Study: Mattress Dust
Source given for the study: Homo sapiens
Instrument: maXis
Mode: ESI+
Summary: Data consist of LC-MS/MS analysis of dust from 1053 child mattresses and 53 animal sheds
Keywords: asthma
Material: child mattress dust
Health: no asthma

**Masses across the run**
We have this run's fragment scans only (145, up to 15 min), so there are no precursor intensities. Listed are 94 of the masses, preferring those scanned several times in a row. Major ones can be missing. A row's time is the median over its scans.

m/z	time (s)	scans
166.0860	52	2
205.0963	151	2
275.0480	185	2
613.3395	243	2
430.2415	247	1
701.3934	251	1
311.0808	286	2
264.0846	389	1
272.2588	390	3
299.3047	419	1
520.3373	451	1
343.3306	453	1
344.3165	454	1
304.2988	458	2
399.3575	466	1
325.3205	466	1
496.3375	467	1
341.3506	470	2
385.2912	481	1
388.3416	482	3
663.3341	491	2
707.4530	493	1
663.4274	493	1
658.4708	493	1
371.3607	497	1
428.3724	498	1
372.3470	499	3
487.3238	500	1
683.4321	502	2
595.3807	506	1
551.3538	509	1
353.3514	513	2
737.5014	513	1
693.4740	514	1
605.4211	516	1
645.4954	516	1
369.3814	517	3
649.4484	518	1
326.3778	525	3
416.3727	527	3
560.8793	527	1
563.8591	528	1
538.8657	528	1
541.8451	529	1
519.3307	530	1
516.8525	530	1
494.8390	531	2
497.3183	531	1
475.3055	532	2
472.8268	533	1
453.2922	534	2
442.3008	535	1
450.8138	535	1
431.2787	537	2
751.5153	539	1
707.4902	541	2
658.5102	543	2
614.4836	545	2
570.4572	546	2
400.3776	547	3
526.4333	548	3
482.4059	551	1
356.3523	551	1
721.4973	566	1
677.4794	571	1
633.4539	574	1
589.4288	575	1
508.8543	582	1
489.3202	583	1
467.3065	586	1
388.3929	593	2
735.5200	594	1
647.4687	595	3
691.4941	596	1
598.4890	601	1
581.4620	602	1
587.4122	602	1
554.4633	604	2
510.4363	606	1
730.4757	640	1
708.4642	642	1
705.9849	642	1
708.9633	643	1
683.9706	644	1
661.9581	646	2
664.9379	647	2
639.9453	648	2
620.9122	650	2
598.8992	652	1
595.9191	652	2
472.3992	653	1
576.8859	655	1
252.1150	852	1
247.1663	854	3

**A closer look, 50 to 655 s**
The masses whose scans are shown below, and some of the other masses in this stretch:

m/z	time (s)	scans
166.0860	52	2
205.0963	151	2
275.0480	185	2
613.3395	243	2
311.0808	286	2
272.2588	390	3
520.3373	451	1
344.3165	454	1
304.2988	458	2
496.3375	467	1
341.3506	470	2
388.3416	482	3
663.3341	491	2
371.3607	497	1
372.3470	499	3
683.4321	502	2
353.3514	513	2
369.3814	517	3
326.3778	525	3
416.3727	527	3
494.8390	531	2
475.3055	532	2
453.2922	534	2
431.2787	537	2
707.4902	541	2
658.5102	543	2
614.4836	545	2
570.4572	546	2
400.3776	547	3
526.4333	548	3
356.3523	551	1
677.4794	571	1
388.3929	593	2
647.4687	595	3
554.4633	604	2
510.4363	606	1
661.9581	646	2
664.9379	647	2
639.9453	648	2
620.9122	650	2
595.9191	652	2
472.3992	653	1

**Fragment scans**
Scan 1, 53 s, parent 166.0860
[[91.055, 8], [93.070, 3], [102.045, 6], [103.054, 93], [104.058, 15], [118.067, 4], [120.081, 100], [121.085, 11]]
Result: C9H11NO2, seen as [M+H]+; assigned to Phenylalanine, NC(Cc1ccccc1)C(=O)O. Likely class: Carboxylic acids and derivatives.
Structure candidates for C9H11NO2 [M+H]+, most likely first:
- Phenylalanine, NC(Cc1ccccc1)C(=O)O (0.92)
- something else (0.08)
Peak assignments:
- 91.055 C7H7+ benzyl/tropylium
- 103.054 C8H7+ (CH5NO2 lost)
- 118.067 C8H8N+ (CH4O2 lost)
- 120.081 C8H10N+ phenylalanine immonium

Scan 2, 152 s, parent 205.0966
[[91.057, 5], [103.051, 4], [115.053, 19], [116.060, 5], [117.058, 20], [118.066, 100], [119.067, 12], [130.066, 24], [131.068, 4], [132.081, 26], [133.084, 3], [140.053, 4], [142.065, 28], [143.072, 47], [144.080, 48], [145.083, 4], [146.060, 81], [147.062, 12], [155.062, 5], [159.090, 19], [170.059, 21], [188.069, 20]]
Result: Tryptophan, C11H12N2O2, [M+H]+, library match (level 2). SMILES NC(Cc1c[nH]c2ccccc12)C(=O)O. Belongs to Indoles and derivatives.
Peak assignments:
- 115.053 C9H7+ (C2H6N2O2 lost)
- 118.066 C8H8N+ (*c1c[nH]c2ccccc12)
- 130.066 C9H8N+ indolylmethyl (quinolinium)
- 132.081 C9H10N+ (*Cc1c[nH]c2ccccc12)
- 142.065 C10H8N+ (CH5NO2 lost)
- 144.080 C10H10N+ (CH3NO2 lost)
- 146.060 C9H8NO+ (C2H5NO lost)
- 159.090 C10H11N2+ tryptophan immonium
- 170.059 C11H8NO+ (H2O + NH3 lost)
- 188.069 C11H10NO2+ (NH3 lost)

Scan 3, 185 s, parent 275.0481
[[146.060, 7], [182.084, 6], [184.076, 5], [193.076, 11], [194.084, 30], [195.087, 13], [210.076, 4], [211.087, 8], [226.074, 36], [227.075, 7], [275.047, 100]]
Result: C13H10N2O3S, seen as [M+H]+; assigned to Ensulizole, O=S(=O)(O)c1ccc2nc(-c3ccccc3)[nH]c2c1. Likely class: Benzimidazoles.
Structure candidates for C13H10N2O3S [M+H]+, most likely first:
- Ensulizole, O=S(=O)(O)c1ccc2nc(-c3ccccc3)[nH]c2c1 (0.94)
- something else (0.06)
Peak assignments:
- 146.060 C9H8NO+ (C4H3NO2S lost)
- 184.076 C12H10NO+ (CHNO2S lost)
- 193.076 C13H9N2+ (*c1ccc2nc(-c3ccccc3)[nH]c2c1)
- 211.087 C13H11N2O+ (O2S lost)
- 275.047 C13H11N2O3S+ precursor

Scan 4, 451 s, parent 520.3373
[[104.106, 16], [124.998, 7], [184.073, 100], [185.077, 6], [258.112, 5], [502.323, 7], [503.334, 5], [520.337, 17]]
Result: lysophosphatidylcholine; LPC 18:2; C26H50NO7P; [M+H]+.
Peak assignments:
- 104.106 C5H14NO+
- 124.998 C2H6O4P+
- 184.073 C5H15NO4P+
- 502.323 C26H49NO6P+ (H2O lost)
- 520.337 C26H51NO7P+ precursor

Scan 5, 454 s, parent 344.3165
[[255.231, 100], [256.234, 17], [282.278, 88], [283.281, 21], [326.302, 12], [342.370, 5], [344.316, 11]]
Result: Best ion formula, uncertain: C20H42NO3+.
Peak assignments:
- 255.231 C16H31O2+ (C4H11NO lost)
- 282.278 C18H36NO+ (C2H6O2 lost)
- 326.302 C20H40NO2+ (H2O lost)
- 344.316 C20H42NO3+ precursor

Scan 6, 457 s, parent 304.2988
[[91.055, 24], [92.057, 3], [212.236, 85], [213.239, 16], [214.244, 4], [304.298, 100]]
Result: [M]+ of C21H38N: Benzododecinium, CCCCCCCCCCCC[N+](C)(C)Cc1ccccc1, or an isomer much like it. Likely class: Benzene and substituted derivatives.
Peak assignments:
- 91.055 C7H7+
- 212.236 C14H30N+ (C7H8 lost)
- 304.298 C21H38N+ precursor

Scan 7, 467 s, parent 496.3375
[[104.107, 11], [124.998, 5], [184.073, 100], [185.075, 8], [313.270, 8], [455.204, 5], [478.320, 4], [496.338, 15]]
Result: Fragments are those of a lysophosphatidylcholine. Mass fits LPC 16:0, C24H50NO7P, as [M+H]+.
Peak assignments:
- 104.107 C5H14NO+
- 124.998 C2H6O4P+
- 184.073 C5H15NO4P+
- 313.270 C19H37O3+ (C5H14NO4P lost)
- 496.338 C24H51NO7P+ precursor

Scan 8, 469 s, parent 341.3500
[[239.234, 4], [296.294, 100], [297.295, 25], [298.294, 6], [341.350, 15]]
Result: Ion C21H45N2O+, likely [M+H]+ of C21H44N2O; structure open. Likely class: Fatty Acyls.
Structure candidates for C21H44N2O [M+H]+, most likely first:
- N-[3-(dimethylamino)propyl]hexadecanamide, CCCCCCCCCCCCCCCC(=O)NCCCN(C)C (0.42)
- N-[2-(dimethylamino)ethyl]-N-methylhexadecanamide, CCCCCCCCCCCCCCCC(=O)N(C)CCN(C)C (0.05)
- N-[2-(dimethylamino)ethyl]heptadecanamide, CCCCCCCCCCCCCCCCC(=O)NCCN(C)C (0.04)
- something else (0.49)
Peak assignments:
- 296.294 C19H38NO+ (C2H7N lost)
- 341.350 C21H45N2O+ precursor

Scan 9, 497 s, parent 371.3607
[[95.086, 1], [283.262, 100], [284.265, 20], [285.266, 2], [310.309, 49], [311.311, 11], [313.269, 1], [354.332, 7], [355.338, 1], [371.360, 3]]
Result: Ion C22H47N2O2+, likely [M+H]+ of C22H46N2O2; structure open.
Peak assignments:
- 283.262 C18H35O2+ (C4H12N2 lost)
- 310.309 C20H40NO+ (C2H7NO lost)
- 354.332 C22H44NO2+ (NH3 lost)
- 371.360 C22H47N2O2+ precursor

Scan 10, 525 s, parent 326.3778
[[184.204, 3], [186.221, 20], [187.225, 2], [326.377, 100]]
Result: [M]+ of C22H48N: Didecyl-dimethylammonium, CCCCCCCCCC[N+](C)(C)CCCCCCCCCC, or an isomer much like it. Likely class: Organonitrogen compounds.
Peak assignments:
- 184.204 C12H26N+ (C10H22 lost)
- 186.221 C12H28N+ (C10H20 lost)
- 326.377 C22H48N+ precursor

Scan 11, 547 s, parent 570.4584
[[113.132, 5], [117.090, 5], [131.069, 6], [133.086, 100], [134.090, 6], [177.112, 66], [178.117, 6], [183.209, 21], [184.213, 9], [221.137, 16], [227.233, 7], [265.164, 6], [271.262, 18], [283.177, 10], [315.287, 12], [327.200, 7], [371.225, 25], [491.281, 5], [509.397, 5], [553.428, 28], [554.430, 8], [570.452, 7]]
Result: Ion C29H64NO9+, likely [M+NH4]+ of C29H60O9; structure open. Likely class: Organooxygen compounds.
Structure candidates for C29H60O9 [M+NH4]+, most likely first:
- CCCCCCCCCCCCCOCCOCCOCCOCCOCCOCCOCCOCCO (0.28)
- CC(C)CCCCCCCCCCOCCOCCOCCOCCOCCOCCOCCOCCO (0.10)
- something else (0.62)
Peak assignments:
- 113.132 C8H17+
- 117.090 C6H13O2+
- 131.069 C6H11O3+
- 133.086 C6H13O3+
- 183.209 C13H27+
- 221.137 C10H21O5+
- 265.164 C12H25O6+
- 271.262 C17H35O2+
- 327.200 C14H31O8+
- 371.225 C16H35O9+ (C13H29N lost)
- 553.428 C29H61O9+ (NH3 lost)
- 570.452 C29H64NO9+ precursor

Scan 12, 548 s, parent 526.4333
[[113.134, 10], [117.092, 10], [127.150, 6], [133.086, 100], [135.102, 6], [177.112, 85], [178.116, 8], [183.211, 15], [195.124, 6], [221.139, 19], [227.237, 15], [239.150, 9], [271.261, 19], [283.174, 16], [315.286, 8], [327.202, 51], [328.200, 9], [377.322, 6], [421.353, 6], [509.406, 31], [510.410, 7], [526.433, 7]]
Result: Ion C27H60NO8+, likely [M+NH4]+ of C27H56O8; structure open. Likely class: Organooxygen compounds.
Structure candidates for C27H56O8 [M+NH4]+, most likely first:
- CCCCCCCCCCCCCOCCOCCOCCOCCOCCOCCOCCO (0.23)
- CC(C)CCCCCCCCCCOCCOCCOCCOCCOCCOCCOCCO (0.15)
- something else (0.62)
Peak assignments:
- 113.134 C8H17+
- 117.092 C6H13O2+
- 127.150 C9H19+
- 135.102 C6H15O3+
- 183.211 C13H27+
- 195.124 C8H19O5+
- 227.237 C15H31O+
- 239.150 C10H23O6+
- 271.261 C17H35O2+
- 283.174 C12H27O7+
- 327.202 C14H31O8+ (C13H29N lost)
- 377.322 C21H45O5+ (C6H15NO3 lost)
- 421.353 C23H49O6+ (C4H11NO2 lost)
- 509.406 C27H57O8+ (NH3 lost)
- 526.433 C27H60NO8+ precursor

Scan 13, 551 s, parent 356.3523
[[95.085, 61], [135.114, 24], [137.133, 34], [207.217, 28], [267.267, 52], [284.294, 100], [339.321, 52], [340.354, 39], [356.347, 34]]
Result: Composition C22H46NO2+; not identified further.
Structure candidates for C22H45NO2 [M+H]+, most likely first:
- (2-amino-2-methylpropyl) octadecanoate, CCCCCCCCCCCCCCCCCC(=O)OCC(C)(C)N (0.25)
- something else (0.75)
Peak assignments:
- 95.085 C7H11+
- 137.133 C10H17+
- 267.267 C18H35O+ (C4H11NO lost)
- 284.294 C18H38NO+ (C4H8O lost)

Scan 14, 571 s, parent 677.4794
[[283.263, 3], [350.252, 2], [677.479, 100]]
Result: Ion C34H70NaO11+, likely [M+Na]+ of C34H70O11; structure open. Likely class: Organooxygen compounds. Another ion of the same compound would help confirm this.
Peak assignments:
- 283.263 C18H35O2+
- 677.479 C34H70NaO11+ precursor

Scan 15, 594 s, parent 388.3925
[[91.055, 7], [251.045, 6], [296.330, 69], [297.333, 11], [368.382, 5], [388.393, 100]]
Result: [M]+ of C27H50N: N-Benzyldimethylstearyl ammonium, CCCCCCCCCCCCCCCCCC[N+](C)(C)Cc1ccccc1, or an isomer much like it. Likely class: Benzene and substituted derivatives.
Peak assignments:
- 91.055 C7H7+
- 296.330 C20H42N+ (C7H8 lost)
- 388.393 C27H50N+ precursor

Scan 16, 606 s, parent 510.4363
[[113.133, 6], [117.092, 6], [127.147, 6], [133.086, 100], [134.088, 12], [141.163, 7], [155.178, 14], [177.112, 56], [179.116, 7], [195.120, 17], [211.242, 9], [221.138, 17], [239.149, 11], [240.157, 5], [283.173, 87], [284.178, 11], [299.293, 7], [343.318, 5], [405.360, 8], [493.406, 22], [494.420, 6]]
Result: Ion C27H60NO7+, likely [M+NH4]+ of C27H56O7; structure open. Likely class: Organooxygen compounds.
Structure candidates for C27H56O7 [M+NH4]+, most likely first:
- CCCCCCCCCCCCCCCOCCOCCOCCOCCOCCOCCO (0.45)
- something else (0.55)
Peak assignments:
- 113.133 C8H17+
- 117.092 C6H13O2+
- 127.147 C9H19+
- 141.163 C10H21+
- 155.178 C11H23+
- 211.242 C15H31+
- 239.149 C10H23O6+
- 240.157 C13H22NO3+
- 283.173 C12H27O7+
- 493.406 C27H57O7+ (NH3 lost)

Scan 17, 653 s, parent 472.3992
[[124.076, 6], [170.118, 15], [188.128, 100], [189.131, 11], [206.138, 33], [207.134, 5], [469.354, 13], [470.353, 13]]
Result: Ion C27H54NO5+, likely [M+H]+ of C27H53NO5; structure open. Likely class: Fatty Acyls.
Structure candidates for C27H53NO5 [M+H]+, most likely first:
- CCCCCCCCCCCCCCCCCC(=O)OCCCNC(=O)C(O)C(C)(C)CO (in silico) (0.20)
- something else (0.80)
Peak assignments:
- 124.076 C7H10NO+
- 170.118 C9H16NO2+
- 188.128 C9H18NO3+
- 206.138 C9H20NO4+

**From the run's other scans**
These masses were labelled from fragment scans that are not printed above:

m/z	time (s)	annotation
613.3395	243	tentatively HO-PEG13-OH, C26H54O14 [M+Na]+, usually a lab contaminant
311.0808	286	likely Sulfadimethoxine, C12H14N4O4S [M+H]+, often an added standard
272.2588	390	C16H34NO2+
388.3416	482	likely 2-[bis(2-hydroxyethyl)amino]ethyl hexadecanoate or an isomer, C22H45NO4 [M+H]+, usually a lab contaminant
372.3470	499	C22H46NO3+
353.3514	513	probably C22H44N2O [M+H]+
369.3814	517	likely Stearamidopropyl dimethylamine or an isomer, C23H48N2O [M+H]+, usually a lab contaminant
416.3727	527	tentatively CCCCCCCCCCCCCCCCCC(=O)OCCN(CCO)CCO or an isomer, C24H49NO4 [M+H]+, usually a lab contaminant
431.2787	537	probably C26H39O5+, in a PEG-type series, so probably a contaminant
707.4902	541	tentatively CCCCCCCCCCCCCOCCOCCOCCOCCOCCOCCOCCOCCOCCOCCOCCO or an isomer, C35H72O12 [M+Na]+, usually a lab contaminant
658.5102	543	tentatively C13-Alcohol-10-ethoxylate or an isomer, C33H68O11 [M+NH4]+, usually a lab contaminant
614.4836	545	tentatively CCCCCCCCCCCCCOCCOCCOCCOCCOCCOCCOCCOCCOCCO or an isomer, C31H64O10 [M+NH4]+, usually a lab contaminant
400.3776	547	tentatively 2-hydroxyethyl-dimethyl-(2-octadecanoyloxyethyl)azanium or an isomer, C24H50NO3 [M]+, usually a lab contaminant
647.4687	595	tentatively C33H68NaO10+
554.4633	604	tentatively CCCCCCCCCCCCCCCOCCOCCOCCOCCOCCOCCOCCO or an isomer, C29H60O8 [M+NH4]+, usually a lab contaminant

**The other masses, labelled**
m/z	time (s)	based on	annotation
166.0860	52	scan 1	Phenylalanine, C9H11NO2 [M+H]+
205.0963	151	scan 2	putatively Tryptophan, C11H12N2O2 [M+H]+
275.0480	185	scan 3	Ensulizole, C13H10N2O3S [M+H]+, usually a lab contaminant
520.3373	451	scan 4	LPC 18:2, C26H50NO7P [M+H]+
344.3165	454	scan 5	tentatively C20H42NO3+
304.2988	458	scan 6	Benzododecinium or an isomer, C21H38N [M]+, usually a lab contaminant
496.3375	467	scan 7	LPC 16:0, C24H50NO7P [M+H]+
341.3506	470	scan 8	probably C21H44N2O [M+H]+
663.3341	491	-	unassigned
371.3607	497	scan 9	probably C22H46N2O2 [M+H]+
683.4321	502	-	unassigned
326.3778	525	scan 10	Didecyl-dimethylammonium or an isomer, C22H48N [M]+, usually a lab contaminant
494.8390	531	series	probably an ethoxylated polymer, in a series with steps of C2H4O
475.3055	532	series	probably an ethoxylated polymer, in a series with steps of C2H4O
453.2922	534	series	probably an ethoxylated polymer, in a series with steps of C2H4O
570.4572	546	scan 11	probably C29H60O9 [M+NH4]+, in a PEG-type series, so probably a contaminant
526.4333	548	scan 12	probably C27H56O8 [M+NH4]+, in a PEG-type series, so probably a contaminant
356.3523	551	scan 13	C22H46NO2+
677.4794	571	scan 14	probably C34H70O11 [M+Na]+
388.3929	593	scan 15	N-Benzyldimethylstearyl ammonium or an isomer, C27H50N [M]+, usually a lab contaminant
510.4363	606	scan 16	probably C27H56O7 [M+NH4]+
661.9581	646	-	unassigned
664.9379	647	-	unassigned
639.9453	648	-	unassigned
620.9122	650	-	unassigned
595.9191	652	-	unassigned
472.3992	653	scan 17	probably C27H53NO5 [M+H]+